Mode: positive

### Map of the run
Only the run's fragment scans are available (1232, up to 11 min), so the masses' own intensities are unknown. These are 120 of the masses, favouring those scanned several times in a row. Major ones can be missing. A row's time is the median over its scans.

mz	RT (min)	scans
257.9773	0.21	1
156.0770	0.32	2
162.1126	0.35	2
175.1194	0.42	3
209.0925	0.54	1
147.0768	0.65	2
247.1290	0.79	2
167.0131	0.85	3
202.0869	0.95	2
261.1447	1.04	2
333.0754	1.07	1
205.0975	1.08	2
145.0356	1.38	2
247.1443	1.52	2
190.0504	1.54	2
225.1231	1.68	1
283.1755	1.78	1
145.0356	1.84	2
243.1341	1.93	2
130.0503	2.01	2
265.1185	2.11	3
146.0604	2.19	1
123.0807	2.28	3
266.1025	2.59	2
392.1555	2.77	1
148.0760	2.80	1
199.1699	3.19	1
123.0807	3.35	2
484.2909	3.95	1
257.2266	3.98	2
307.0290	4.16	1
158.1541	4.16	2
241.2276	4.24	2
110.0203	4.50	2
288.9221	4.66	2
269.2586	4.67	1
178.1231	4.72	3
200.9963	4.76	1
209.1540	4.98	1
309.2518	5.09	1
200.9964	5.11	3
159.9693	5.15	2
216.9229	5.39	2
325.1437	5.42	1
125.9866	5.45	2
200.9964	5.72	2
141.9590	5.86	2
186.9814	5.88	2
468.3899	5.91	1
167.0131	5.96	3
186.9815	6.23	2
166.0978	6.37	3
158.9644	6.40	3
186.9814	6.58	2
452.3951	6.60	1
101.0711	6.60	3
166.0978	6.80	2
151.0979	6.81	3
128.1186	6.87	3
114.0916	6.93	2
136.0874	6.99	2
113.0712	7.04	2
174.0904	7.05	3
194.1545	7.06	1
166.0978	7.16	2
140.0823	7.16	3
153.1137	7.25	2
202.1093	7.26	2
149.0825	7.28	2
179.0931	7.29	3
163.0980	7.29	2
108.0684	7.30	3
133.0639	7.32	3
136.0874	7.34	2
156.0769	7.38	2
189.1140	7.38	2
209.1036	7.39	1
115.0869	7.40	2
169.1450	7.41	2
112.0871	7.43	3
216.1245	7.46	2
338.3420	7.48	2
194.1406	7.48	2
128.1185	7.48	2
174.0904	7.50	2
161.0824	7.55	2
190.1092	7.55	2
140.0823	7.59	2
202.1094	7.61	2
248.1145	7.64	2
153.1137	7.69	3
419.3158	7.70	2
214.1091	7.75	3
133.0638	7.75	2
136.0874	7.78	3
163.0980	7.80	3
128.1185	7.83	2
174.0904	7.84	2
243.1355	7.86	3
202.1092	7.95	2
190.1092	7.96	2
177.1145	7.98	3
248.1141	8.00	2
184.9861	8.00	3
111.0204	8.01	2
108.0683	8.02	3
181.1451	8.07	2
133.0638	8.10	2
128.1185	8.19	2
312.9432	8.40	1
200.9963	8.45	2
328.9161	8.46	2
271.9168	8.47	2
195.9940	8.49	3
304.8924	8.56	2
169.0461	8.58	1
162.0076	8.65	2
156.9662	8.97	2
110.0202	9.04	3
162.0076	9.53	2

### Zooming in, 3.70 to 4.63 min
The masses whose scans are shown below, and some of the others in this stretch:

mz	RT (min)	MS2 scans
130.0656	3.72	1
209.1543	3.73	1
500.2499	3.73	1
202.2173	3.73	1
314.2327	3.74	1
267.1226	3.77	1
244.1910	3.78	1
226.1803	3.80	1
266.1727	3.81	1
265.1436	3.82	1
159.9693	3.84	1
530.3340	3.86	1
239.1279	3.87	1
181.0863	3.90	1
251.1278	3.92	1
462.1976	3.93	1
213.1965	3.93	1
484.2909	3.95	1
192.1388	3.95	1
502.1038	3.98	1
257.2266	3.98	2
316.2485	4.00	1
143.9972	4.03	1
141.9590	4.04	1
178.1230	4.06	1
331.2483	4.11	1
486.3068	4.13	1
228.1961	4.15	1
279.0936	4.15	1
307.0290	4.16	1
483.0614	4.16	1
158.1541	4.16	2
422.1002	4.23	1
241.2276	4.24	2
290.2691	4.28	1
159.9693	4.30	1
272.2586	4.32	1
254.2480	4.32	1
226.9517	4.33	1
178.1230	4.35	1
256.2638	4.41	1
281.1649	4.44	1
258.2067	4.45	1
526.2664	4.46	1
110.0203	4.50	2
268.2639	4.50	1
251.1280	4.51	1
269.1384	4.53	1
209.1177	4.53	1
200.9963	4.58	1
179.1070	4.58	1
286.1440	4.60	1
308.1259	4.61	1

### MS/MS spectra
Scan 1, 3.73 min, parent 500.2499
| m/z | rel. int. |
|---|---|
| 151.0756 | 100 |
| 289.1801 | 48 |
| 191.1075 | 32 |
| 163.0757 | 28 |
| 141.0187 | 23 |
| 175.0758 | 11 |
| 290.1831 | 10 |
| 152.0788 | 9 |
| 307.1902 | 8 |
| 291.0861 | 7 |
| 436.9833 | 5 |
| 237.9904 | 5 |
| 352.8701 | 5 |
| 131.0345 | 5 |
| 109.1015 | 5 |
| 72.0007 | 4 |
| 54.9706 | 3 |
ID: Likely formula C24H34O10 ([M+NH4]+, ion C24H38NO10+).
Peak formulas, by exact mass:
  109.1015: C8H13+
  131.0345: C5H7O4+
  141.0187: C6H5O4+
  151.0756: C9H11O2+
  163.0757: C10H11O2+
  175.0758: C11H11O2+
  191.1075: C12H15O2+
  289.1801: C18H25O3+
  307.1902: C18H27O4+ loss of C6H11NO6

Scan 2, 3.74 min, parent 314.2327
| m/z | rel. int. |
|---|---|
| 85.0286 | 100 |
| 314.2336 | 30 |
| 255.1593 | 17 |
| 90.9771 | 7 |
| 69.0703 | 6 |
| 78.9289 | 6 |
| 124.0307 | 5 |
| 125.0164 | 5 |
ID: The ion is C17H32NO4+. Likely class: Fatty Acyls.
Peak formulas, by exact mass:
  69.0703: C5H9+
  85.0286: C4H5O2+
  255.1593: C14H23O4+ loss of C3H9N
  314.2336: precursor

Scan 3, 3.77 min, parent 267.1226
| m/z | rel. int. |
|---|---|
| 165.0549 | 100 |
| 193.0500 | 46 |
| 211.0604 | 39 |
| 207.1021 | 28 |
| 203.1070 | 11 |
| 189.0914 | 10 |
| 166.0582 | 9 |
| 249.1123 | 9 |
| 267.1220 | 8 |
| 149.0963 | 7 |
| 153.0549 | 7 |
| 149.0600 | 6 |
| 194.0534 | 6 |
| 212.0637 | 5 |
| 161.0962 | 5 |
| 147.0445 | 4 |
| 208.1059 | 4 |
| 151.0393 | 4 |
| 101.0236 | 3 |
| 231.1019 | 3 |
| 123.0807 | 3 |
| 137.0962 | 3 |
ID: Likely formula C14H18O5 ([M+H]+, ion C14H19O5+).
Peak formulas, by exact mass:
  147.0445: C9H7O2+ loss of C5H12O3
  149.0600: C9H9O2+ loss of C5H10O3
  149.0963: C10H13O+ loss of C4H6O4
  151.0393: C8H7O3+ loss of C6H12O2
  153.0549: C8H9O3+ loss of C6H10O2
  161.0962: C11H13O+ loss of C3H6O4
  165.0549: C9H9O3+ loss of C5H10O2
  189.0914: C12H13O2+ loss of C2H6O3
  193.0500: C10H9O4+ loss of C4H10O
  203.1070: C13H15O2+ loss of CH2O2 + H2O
  207.1021: C12H15O3+ loss of C2H4O2
  211.0604: C10H11O5+ loss of C4H8
  249.1123: C14H17O4+ loss of H2O
  267.1220: precursor

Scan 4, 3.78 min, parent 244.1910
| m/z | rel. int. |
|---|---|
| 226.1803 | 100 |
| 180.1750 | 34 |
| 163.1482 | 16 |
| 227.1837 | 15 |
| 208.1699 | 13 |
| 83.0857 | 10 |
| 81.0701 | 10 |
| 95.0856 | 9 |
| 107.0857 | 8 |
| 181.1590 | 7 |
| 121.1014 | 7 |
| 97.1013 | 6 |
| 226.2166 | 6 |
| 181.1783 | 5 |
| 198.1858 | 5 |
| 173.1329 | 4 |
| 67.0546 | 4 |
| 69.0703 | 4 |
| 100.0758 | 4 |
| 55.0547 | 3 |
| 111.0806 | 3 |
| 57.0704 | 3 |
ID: Likely formula C13H25NO3 ([M+H]+, ion C13H26NO3+). Likely class: Fatty Acyls.
Peak formulas, by exact mass:
  81.0701: C6H9+ loss of C7H17NO3
  83.0857: C6H11+ loss of C7H15NO3
  95.0856: C7H11+ loss of C6H15NO3
  97.1013: C7H13+ loss of C6H13NO3
  107.0857: C8H11+
  121.1014: C9H13+
  163.1482: C12H19+
  173.1329: C13H17+
  180.1750: C12H22N+ loss of CH2O2 + H2O
  181.1590: C12H21O+ loss of CH5NO2
  198.1858: C12H24NO+ loss of CH2O2
  208.1699: C13H22NO+ loss of 2 H2O
  226.1803: C13H24NO2+ loss of H2O
Ranked candidates for C13H25NO3 [M+H]+:
  21% 13-amino-13-oxotridecanoic acid, NC(=O)CCCCCCCCCCCC(=O)O (in silico)
  79% not listed

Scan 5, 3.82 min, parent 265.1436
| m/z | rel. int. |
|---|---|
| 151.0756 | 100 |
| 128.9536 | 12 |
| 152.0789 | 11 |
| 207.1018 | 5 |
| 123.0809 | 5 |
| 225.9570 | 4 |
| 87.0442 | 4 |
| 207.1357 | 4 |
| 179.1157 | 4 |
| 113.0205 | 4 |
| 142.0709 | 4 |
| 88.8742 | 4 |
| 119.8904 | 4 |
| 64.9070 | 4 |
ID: Candidate ion formulas, none certain: C15H21O4+, score 0.37.

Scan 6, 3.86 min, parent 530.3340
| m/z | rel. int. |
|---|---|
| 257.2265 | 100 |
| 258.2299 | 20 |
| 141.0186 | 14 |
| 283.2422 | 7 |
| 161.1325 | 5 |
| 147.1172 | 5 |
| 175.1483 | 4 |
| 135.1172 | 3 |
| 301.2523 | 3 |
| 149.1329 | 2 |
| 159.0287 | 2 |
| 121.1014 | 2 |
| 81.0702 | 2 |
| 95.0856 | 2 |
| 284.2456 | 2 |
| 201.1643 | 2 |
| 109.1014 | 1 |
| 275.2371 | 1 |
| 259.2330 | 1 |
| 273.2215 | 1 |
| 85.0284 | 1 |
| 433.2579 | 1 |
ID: Likely formula C27H44O9 ([M+NH4]+, ion C27H48NO9+). Likely class: Steroids and steroid derivatives.
Peak formulas, by exact mass:
  141.0186: C6H5O4+
  147.1172: C11H15+
  161.1325: C12H17+
  257.2265: C19H29+
  283.2422: C21H31+
Ranked candidates for C27H44O9 [M+NH4]+:
  36% Pregnanetriol 3a-O-b-glucuronide, CC(O)C1(O)CCC2C3CCC4CC(OC5OC(C(=O)O)C(O)C(O)C5O)CCC4(C)C3CCC21C
  7% CC(O)C1CCC2C3CC(OC4OC(C(=O)O)C(O)C(O)C4O)C4CC(O)CCC4(C)C3CCC12C
  6% CC(O)C1CCC2C3CC(O)C4CC(OC5OC(C(=O)O)C(O)C(O)C5O)CCC4(C)C3CCC12C
  4% CC12CCC(O)CC1CCC1C2CCC2(C)C(C(CO)OC3OC(C(=O)O)C(O)C(O)C3O)CCC12
  47% not listed

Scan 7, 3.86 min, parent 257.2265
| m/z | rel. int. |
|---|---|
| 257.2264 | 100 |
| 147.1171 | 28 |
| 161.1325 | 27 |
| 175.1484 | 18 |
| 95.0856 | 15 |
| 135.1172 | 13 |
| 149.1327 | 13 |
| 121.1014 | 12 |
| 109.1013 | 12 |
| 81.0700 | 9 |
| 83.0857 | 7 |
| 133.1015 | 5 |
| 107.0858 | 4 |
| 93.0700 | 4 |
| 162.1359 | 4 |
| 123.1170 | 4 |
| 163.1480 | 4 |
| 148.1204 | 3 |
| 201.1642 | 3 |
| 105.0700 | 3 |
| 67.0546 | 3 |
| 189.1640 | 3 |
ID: The ion is C19H29+. Likely class: Steroids and steroid derivatives.
Peak formulas, by exact mass:
  67.0546: C5H7+ loss of C14H22
  81.0700: C6H9+ loss of C13H20
  83.0857: C6H11+ loss of C13H18
  93.0700: C7H9+ loss of C12H20
  95.0856: C7H11+ loss of C12H18
  105.0700: C8H9+ loss of C11H20
  107.0858: C8H11+ loss of C11H18
  109.1013: C8H13+ loss of C11H16
  121.1014: C9H13+ loss of C10H16
  123.1170: C9H15+ loss of C10H14
  133.1015: C10H13+ loss of C9H16
  135.1172: C10H15+ loss of C9H14
  147.1171: C11H15+ loss of C8H14
  149.1327: C11H17+ loss of C8H12
  161.1325: C12H17+ loss of C7H12
  163.1480: C12H19+ loss of C7H10
  175.1484: C13H19+ loss of C6H10
  189.1640: C14H21+ loss of C5H8
  201.1642: C15H21+ loss of C4H8
  257.2264: precursor

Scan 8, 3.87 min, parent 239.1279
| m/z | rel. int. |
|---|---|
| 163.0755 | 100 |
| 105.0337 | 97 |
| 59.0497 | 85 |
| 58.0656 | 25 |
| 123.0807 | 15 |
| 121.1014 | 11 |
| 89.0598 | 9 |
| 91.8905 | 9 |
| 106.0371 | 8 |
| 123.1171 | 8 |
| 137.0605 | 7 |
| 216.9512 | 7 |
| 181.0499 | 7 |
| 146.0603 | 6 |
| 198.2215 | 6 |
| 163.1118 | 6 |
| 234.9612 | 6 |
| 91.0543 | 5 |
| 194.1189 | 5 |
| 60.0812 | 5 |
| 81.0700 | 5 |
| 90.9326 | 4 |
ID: Likely formula C13H18O4 ([M+H]+, ion C13H19O4+).
Peak formulas, by exact mass:
  59.0497: C3H7O+ loss of C10H12O3
  81.0700: C6H9+ loss of C7H10O4
  89.0598: C4H9O2+ loss of C9H10O2
  91.0543: C7H7+ loss of C6H12O4
  105.0337: C7H5O+ loss of C6H14O3
  121.1014: C9H13+ loss of C4H6O4
  123.0807: C8H11O+ loss of C5H8O3
  123.1171: C9H15+ loss of C4H4O4
  137.0605: C8H9O2+ loss of C5H10O2
  163.0755: C10H11O2+ loss of C3H8O2
  163.1118: C11H15O+ loss of C2H4O3
  181.0499: C9H9O4+ loss of C4H10
Ranked candidates for C13H18O4 [M+H]+:
  14% 2-[2-(2-methoxyethoxy)ethoxy]-1-phenylethanone, COCCOCCOCC(=O)c1ccccc1
  9% 1-(2-hydroxypropoxy)propan-2-yl benzoate, CC(O)COCC(C)OC(=O)c1ccccc1
  77% not listed

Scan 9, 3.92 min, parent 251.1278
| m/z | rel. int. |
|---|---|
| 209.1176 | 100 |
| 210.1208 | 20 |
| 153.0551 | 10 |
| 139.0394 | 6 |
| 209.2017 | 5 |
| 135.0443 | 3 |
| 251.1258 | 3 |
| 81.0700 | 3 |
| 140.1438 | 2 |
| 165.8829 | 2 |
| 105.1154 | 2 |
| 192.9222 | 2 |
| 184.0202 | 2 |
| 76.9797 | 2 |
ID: The ion is C14H19O4+.
Peak formulas, by exact mass:
  139.0394: C7H7O3+ loss of C7H12O
  153.0551: C8H9O3+ loss of C6H10O
  209.1176: C12H17O3+ loss of C2H2O
  251.1258: precursor
Ranked candidates:
  12% CCCCCc1oc(CCC(=O)O)c(C(=O)O)c1C as [M+H-H2O]+
  10% (7-methoxy-2,2-dimethyl-3,4-dihydrochromen-6-yl) acetate, COc1cc2c(cc1OC(C)=O)CCC(C)(C)O2 as [M+H]+
  78% not listed

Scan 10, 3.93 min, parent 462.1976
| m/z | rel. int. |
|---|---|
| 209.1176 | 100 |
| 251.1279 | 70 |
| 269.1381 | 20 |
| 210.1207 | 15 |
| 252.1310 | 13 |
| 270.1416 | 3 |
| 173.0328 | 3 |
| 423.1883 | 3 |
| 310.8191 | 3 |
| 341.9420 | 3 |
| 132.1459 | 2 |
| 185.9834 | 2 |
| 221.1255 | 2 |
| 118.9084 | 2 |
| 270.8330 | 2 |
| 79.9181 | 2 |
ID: Likely formula C20H28O11 ([M+NH4]+, ion C20H32NO11+).
Peak formulas, by exact mass:
  209.1176: C12H17O3+
  251.1279: C14H19O4+
  269.1381: C14H21O5+ loss of C6H11NO6

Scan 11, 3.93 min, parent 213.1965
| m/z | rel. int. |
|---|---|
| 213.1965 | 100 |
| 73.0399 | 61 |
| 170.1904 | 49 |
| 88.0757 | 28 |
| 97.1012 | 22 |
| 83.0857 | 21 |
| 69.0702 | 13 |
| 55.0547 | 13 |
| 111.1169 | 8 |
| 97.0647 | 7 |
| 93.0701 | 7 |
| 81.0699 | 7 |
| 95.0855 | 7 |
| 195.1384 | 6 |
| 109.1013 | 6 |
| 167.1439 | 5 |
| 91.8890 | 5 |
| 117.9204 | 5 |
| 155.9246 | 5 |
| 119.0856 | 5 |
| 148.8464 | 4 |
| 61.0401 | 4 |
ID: Likely formula C12H24N2O ([M+H]+, ion C12H25N2O+).
Peak formulas, by exact mass:
  55.0547: C4H7+ loss of C8H18N2O
  69.0702: C5H9+ loss of C7H16N2O
  73.0399: C2H5N2O+ loss of C10H20
  81.0699: C6H9+ loss of C6H16N2O
  83.0857: C6H11+ loss of C6H14N2O
  88.0757: C4H10NO+ loss of C8H15N
  93.0701: C7H9+
  95.0855: C7H11+ loss of C5H14N2O
  97.0647: C6H9O+ loss of C6H16N2
  97.1012: C7H13+ loss of C5H12N2O
  109.1013: C8H13+ loss of C4H12N2O
  111.1169: C8H15+ loss of C4H10N2O
  167.1439: C11H19O+ loss of CH6N2
  170.1904: C11H24N+ loss of HNCO
  213.1965: precursor
Ranked candidates for C12H24N2O [M+H]+:
  20% C=CCCCCCCCCCNC(N)=O (in silico)
  5% 5-nonyl-4,5-dihydro-1,3-oxazol-2-amine, CCCCCCCCCC1CN=C(N)O1
  75% not listed

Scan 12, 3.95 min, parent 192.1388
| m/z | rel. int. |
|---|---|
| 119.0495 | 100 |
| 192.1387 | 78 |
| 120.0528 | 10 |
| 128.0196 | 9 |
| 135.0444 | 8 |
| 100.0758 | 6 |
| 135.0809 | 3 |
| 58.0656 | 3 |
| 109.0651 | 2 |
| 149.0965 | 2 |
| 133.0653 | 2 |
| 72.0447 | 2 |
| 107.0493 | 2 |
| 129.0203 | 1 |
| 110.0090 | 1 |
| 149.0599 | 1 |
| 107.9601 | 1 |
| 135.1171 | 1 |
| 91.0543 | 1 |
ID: The ion is C12H18NO+. Likely class: Benzene and substituted derivatives.
Peak formulas, by exact mass:
  100.0758: C5H10NO+ loss of C7H8
  119.0495: C8H7O+ loss of C4H11N
  192.1387: precursor

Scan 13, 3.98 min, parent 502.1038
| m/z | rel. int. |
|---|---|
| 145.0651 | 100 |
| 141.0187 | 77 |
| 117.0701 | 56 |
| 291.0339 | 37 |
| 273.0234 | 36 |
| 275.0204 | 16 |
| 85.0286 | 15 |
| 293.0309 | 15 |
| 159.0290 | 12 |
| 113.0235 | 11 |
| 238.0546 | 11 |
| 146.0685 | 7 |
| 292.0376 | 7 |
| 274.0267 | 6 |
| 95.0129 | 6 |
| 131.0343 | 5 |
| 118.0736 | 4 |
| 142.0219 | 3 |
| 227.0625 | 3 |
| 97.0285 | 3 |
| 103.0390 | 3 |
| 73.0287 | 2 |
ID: Likely formula C22H22Cl2O8 ([M+NH4]+, ion C22H26Cl2NO8+).
Peak formulas, by exact mass:
  85.0286: C4H5O2+
  95.0129: C5H3O2+
  113.0235: C5H5O3+
  117.0701: C9H9+
  131.0343: C5H7O4+
  141.0187: C6H5O4+
  145.0651: C10H9O+
  159.0290: C6H7O5+
  238.0546: C16H11Cl+•
  273.0234: C16H11Cl2+
  275.0204: C10H10ClNO6+•
  291.0339: C16H13Cl2O+
  293.0309: C10H12ClNO7+•

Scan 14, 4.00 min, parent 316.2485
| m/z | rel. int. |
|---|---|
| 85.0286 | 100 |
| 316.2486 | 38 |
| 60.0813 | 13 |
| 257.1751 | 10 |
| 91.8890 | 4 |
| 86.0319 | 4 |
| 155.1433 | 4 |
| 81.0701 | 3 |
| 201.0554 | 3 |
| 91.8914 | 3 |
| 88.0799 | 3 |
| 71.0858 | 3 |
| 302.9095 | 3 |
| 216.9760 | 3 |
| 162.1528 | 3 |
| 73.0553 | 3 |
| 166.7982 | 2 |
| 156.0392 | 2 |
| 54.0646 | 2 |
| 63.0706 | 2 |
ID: CAR 10:0, C17H33NO4, [M+H]+ (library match). Class: acylcarnitine.
Peak formulas, by exact mass:
  60.0813: C3H10N+
  71.0858: C5H11+
  81.0701: C6H9+
  85.0286: C4H5O2+
  155.1433: C10H19O+ loss of C7H15NO3
  257.1751: C14H25O4+ loss of C3H9N
  316.2486: precursor

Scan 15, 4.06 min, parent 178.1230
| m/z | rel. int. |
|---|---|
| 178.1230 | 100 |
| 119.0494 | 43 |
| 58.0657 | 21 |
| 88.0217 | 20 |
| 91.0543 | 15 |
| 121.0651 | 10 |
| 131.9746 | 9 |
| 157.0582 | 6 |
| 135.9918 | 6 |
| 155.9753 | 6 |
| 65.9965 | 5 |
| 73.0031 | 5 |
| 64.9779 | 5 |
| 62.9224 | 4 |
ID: The ion is C11H16NO+.
Peak formulas, by exact mass:
  58.0657: C3H8N+ loss of C8H8O
  91.0543: C7H7+ loss of C4H9NO
  119.0494: C8H7O+ loss of C3H9N
  121.0651: C8H9O+ loss of C3H7N
  178.1230: precursor
Ranked candidates for C11H16NO [M]+:
  23% trimethyl(phenacyl)azanium, C[N+](C)(C)CC(=O)c1ccccc1
  18% (3-formylphenyl)methyl-trimethylazanium, C[N+](C)(C)Cc1cccc(C=O)c1
  17% (2-formylphenyl)methyl-trimethylazanium, C[N+](C)(C)Cc1ccccc1C=O
  4% (4-formylphenyl)methyl-trimethylazanium, C[N+](C)(C)Cc1ccc(C=O)cc1
  38% not listed

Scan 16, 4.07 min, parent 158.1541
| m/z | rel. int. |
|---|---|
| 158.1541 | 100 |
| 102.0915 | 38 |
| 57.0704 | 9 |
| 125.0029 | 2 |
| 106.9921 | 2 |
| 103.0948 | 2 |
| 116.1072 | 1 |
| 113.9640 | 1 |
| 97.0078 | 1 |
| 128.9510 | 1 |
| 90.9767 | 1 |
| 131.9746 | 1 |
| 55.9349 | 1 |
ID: Likely formula C9H19NO ([M+H]+, ion C9H20NO+).
Peak formulas, by exact mass:
  57.0704: C4H9+ loss of C5H11NO
  102.0915: C5H12NO+ loss of C4H8
  158.1541: precursor

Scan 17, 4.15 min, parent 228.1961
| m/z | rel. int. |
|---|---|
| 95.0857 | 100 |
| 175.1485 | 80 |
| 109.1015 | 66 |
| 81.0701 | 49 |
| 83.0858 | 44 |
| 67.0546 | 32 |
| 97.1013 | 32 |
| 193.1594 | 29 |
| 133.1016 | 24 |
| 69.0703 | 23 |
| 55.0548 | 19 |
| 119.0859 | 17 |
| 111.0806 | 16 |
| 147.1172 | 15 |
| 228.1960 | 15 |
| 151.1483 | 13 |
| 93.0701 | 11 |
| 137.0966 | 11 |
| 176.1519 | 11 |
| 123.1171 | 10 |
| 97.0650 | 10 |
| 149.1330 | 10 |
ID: The ion is C13H26NO2+. Likely class: Fatty Acyls.
Peak formulas, by exact mass:
  55.0548: C4H7+ loss of C9H19NO2
  67.0546: C5H7+ loss of C8H19NO2
  69.0703: C5H9+ loss of C8H17NO2
  81.0701: C6H9+ loss of C7H17NO2
  83.0858: C6H11+ loss of C7H15NO2
  93.0701: C7H9+
  95.0857: C7H11+ loss of C6H15NO2
  97.0650: C6H9O+ loss of C7H17NO
  97.1013: C7H13+ loss of C6H13NO2
  109.1015: C8H13+ loss of C5H13NO2
  111.0806: C7H11O+ loss of C6H15NO
  119.0859: C9H11+
  123.1171: C9H15+ loss of C4H11NO2
  133.1016: C10H13+
  147.1172: C11H15+
  149.1330: C11H17+
  151.1483: C11H19+ loss of C2H7NO2
  175.1485: C13H19+ loss of 2 H2O + NH3
  193.1594: C13H21O+ loss of H2O + NH3
  228.1960: precursor

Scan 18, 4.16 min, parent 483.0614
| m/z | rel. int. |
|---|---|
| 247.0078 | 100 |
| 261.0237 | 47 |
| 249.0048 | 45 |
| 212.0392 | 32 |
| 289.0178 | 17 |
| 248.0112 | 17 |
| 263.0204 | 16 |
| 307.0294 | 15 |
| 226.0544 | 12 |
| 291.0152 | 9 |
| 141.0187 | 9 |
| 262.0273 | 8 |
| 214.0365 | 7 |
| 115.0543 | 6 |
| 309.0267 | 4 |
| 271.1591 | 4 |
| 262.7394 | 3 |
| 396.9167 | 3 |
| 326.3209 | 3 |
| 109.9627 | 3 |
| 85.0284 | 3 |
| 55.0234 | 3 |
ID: Ion formula probably C22H21Cl2O8+. This ion alone may not settle the call.
Peak formulas, by exact mass:
  115.0543: C9H7+
  141.0187: C6H5O4+
  212.0392: C14H9Cl+•
  226.0544: C15H11Cl+•
  247.0078: C14H9Cl2+
  261.0237: C15H11Cl2+
  289.0178: C16H11Cl2O+ loss of C6H10O7
  307.0294: C16H13Cl2O2+ loss of C6H8O6

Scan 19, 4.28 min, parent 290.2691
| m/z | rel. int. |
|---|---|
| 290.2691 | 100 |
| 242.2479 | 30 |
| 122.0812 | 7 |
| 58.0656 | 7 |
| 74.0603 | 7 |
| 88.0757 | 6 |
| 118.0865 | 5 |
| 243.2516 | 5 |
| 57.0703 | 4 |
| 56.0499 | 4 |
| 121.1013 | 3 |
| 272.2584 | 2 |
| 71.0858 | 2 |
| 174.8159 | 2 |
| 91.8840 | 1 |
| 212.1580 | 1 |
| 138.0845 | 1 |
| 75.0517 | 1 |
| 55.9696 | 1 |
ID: The ion is C16H36NO3+. Likely class: Organonitrogen compounds.
Peak formulas, by exact mass:
  56.0499: C3H6N+
  57.0703: C4H9+
  58.0656: C3H8N+
  71.0858: C5H11+
  74.0603: C3H8NO+
  88.0757: C4H10NO+
  118.0865: C5H12NO2+ loss of C11H24O
  121.1013: C9H13+
  122.0812: C4H12NO3+ loss of C12H24
  242.2479: C15H32NO+ loss of CH4O2
  272.2584: C16H34NO2+ loss of H2O
  290.2691: precursor

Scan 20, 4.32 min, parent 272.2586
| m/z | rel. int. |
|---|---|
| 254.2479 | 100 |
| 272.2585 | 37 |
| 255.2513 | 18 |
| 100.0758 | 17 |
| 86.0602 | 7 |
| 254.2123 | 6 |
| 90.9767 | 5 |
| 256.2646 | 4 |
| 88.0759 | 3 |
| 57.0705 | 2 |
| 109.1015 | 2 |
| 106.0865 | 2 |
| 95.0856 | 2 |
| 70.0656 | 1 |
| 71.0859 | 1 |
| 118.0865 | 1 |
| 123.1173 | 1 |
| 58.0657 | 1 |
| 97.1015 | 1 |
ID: Likely formula C16H33NO2 ([M+H]+, ion C16H34NO2+).
Peak formulas, by exact mass:
  86.0602: C4H8NO+ loss of C12H26O
  100.0758: C5H10NO+ loss of C11H24O
  254.2479: C16H32NO+ loss of H2O
  272.2585: precursor
Ranked candidates for C16H33NO2 [M+H]+:
  11% CCCCCCCCCCCCN1CCOC(O)C1 (in silico)
  89% not listed

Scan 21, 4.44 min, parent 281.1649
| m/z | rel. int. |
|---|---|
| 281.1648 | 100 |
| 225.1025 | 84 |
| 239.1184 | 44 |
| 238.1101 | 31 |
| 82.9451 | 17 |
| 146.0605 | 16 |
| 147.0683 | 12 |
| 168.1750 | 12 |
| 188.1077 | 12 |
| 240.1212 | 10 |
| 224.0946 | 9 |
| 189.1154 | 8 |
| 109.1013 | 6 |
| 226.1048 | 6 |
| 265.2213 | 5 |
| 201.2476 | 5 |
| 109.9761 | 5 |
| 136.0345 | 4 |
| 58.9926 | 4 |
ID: Ion formula probably C18H21N2O+.
Peak formulas, by exact mass:
  109.1013: C8H13+ loss of C10H8N2O
  146.0605: C9H8NO+ loss of C9H13N
  147.0683: C9H9NO+•
  188.1077: C12H14NO+ loss of C6H7N
  224.0946: C14H12N2O+•
  225.1025: C14H13N2O+ loss of C4H8
  238.1101: C15H14N2O+•
  239.1184: C15H15N2O+ loss of C3H6
  281.1648: precursor

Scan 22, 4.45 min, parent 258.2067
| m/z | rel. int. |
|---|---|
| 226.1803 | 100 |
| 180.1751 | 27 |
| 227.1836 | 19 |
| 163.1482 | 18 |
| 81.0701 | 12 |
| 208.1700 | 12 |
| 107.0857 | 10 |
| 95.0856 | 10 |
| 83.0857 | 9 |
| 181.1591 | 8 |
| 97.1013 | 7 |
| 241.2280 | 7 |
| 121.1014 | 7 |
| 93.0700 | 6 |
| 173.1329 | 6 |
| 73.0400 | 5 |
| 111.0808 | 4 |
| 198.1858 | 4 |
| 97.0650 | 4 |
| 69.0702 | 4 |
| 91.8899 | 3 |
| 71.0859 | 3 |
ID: Likely formula C14H27NO3 ([M+H]+, ion C14H28NO3+). Likely class: Fatty Acyls.
Peak formulas, by exact mass:
  81.0701: C6H9+ loss of C8H19NO3
  83.0857: C6H11+ loss of C8H17NO3
  93.0700: C7H9+
  95.0856: C7H11+ loss of C7H17NO3
  97.1013: C7H13+ loss of C7H15NO3
  107.0857: C8H11+
  111.0808: C7H11O+ loss of C7H17NO2
  121.1014: C9H13+
  163.1482: C12H19+
  173.1329: C13H17+
  180.1751: C12H22N+ loss of C2H6O3
  181.1591: C12H21O+ loss of C2H7NO2
  208.1700: C13H22NO+
  226.1803: C13H24NO2+ loss of CH4O
Ranked candidates for C14H27NO3 [M+H]+:
  9% COC(=O)CCCCCCCCCCCC(N)=O (in silico)
  3% 14-amino-14-oxotetradecanoic acid, NC(=O)CCCCCCCCCCCCC(=O)O (in silico)
  88% not listed

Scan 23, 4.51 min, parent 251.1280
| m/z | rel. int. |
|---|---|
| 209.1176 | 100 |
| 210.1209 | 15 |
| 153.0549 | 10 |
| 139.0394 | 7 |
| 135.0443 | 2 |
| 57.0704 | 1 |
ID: The ion is C14H19O4+.
Peak formulas, by exact mass:
  139.0394: C7H7O3+ loss of C7H12O
  153.0549: C8H9O3+ loss of C6H10O
  209.1176: C12H17O3+ loss of C2H2O
Ranked candidates:
  12% CCCCCc1oc(CCC(=O)O)c(C(=O)O)c1C as [M+H-H2O]+
  10% (7-methoxy-2,2-dimethyl-3,4-dihydrochromen-6-yl) acetate, COc1cc2c(cc1OC(C)=O)CCC(C)(C)O2 as [M+H]+
  78% not listed

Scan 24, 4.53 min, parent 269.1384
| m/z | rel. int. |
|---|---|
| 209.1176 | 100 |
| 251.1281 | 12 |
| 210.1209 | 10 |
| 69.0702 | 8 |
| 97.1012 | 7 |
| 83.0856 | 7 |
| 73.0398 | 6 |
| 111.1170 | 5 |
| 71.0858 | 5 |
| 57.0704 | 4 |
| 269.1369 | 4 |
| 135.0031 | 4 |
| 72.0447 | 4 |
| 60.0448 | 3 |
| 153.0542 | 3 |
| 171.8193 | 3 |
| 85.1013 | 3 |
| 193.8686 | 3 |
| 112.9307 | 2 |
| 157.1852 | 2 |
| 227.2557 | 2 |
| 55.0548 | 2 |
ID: Likely formula C14H20O5 ([M+H]+, ion C14H21O5+).
Peak formulas, by exact mass:
  57.0704: C4H9+
  69.0702: C5H9+
  71.0858: C5H11+ loss of C9H10O5
  83.0856: C6H11+ loss of C8H10O5
  97.1012: C7H13+ loss of C7H8O5
  111.1170: C8H15+ loss of C6H6O5
  209.1176: C12H17O3+ loss of C2H4O2
  251.1281: C14H19O4+ loss of H2O
  269.1369: precursor
Ranked candidates for C14H20O5 [M+H]+:
  47% CCCCCc1oc(CCC(=O)O)c(C(=O)O)c1C
  53% not listed

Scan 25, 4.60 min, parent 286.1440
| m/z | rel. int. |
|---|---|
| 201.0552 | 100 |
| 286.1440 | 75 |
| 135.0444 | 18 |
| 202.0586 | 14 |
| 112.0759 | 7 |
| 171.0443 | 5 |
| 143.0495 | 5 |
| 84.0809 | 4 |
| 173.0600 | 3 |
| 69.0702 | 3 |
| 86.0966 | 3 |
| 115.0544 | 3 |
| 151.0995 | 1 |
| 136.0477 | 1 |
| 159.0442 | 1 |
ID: C17H19NO3, seen as [M+H]+. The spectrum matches Piperine, O=C(C=CC=Cc1ccc2c(c1)OCO2)N1CCCCC1 (MSI level 2). Compound class: Alkaloids and derivatives.
Peak formulas, by exact mass:
  69.0702: C5H9+
  84.0809: C5H10N+ tetrahydropyridinium (piperidine type)
  86.0966: C5H12N+ from *N1CCCCC1
  112.0759: C6H10NO+ from *C(=O)N1CCCCC1
  115.0544: C9H7+ loss of C8H13NO3
  135.0444: C8H7O2+ loss of C9H13NO
  143.0495: C10H7O+ loss of C7H13NO2
  159.0442: C10H7O2+ loss of C7H13NO
  171.0443: C11H7O2+ loss of C6H13NO
  173.0600: C11H9O2+ from *C=CC=Cc1ccc2c(c1)OCO2
  201.0552: C12H9O3+ from *C(=O)C=CC=Cc1ccc2c(c1)OCO2
  286.1440: precursor

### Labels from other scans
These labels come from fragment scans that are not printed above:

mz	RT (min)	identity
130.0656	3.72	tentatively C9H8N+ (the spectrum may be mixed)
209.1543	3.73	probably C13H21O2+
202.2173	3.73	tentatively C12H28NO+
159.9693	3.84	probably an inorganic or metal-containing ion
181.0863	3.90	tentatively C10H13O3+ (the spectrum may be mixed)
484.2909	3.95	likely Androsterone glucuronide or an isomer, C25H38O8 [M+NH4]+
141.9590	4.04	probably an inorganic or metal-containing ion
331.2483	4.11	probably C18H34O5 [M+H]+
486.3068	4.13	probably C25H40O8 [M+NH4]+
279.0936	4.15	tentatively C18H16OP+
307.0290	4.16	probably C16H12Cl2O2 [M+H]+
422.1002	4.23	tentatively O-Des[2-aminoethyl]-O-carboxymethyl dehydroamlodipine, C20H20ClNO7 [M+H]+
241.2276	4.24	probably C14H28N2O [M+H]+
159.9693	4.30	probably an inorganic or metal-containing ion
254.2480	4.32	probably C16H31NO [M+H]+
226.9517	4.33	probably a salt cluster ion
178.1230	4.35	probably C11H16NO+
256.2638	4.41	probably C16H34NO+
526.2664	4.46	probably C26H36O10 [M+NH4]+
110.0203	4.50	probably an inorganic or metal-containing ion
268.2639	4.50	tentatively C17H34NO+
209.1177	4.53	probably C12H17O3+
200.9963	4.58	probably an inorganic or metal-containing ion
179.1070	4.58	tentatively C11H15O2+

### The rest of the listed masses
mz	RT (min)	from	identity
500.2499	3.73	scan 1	probably C24H34O10 [M+NH4]+
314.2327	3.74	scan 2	C17H32NO4+
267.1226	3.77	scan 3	probably C14H18O5 [M+H]+
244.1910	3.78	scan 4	probably C13H25NO3 [M+H]+
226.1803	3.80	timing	probably [M+H-H2O]+ of the molecule that gives 244.1910 (C13H25NO3)
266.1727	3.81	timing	probably [M+Na]+ of the molecule that gives 244.1910 (C13H25NO3)
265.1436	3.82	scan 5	unlabelled
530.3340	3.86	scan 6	probably C27H44O9 [M+NH4]+
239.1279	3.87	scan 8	probably C13H18O4 [M+H]+
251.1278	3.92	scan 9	C14H19O4+
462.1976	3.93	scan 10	probably C20H28O11 [M+NH4]+
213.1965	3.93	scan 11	probably C12H24N2O [M+H]+
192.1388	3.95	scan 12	C12H18NO+
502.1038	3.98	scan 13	probably C22H22Cl2O8 [M+NH4]+
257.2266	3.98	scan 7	C19H29+
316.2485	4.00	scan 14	putatively CAR 10:0, C17H33NO4 [M+H]+
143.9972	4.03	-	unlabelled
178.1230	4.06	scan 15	C11H16NO+
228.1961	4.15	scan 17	C13H26NO2+
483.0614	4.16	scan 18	tentatively C22H21Cl2O8+
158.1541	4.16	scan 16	probably C9H19NO [M+H]+
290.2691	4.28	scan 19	C16H36NO3+
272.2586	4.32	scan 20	probably C16H33NO2 [M+H]+
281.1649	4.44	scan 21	tentatively C18H21N2O+
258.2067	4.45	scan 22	probably C14H27NO3 [M+H]+
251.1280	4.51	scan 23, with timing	probably [M+H-H2O]+ of the molecule that gives 269.1384 (C14H20O5)
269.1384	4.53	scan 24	probably C14H20O5 [M+H]+
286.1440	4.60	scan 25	putatively Piperine, C17H19NO3 [M+H]+
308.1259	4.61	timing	probably [M+Na]+ of the molecule that gives 286.1440 (putatively Piperine)

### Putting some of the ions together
- At 3.78 min, 3 masses probably come from one molecule, C13H25NO3: 244.1910 [M+H]+, 266.1727 [M+Na]+ and 226.1803 [M+H-H2O]+.
- At 4.53 min, 2 masses probably come from one molecule, C14H20O5: 269.1384 [M+H]+ and 251.1280 [M+H-H2O]+.
- At 4.60 min, 2 masses probably come from one molecule, putatively Piperine (C17H19NO3): 286.1440 [M+H]+ and 308.1259 [M+Na]+.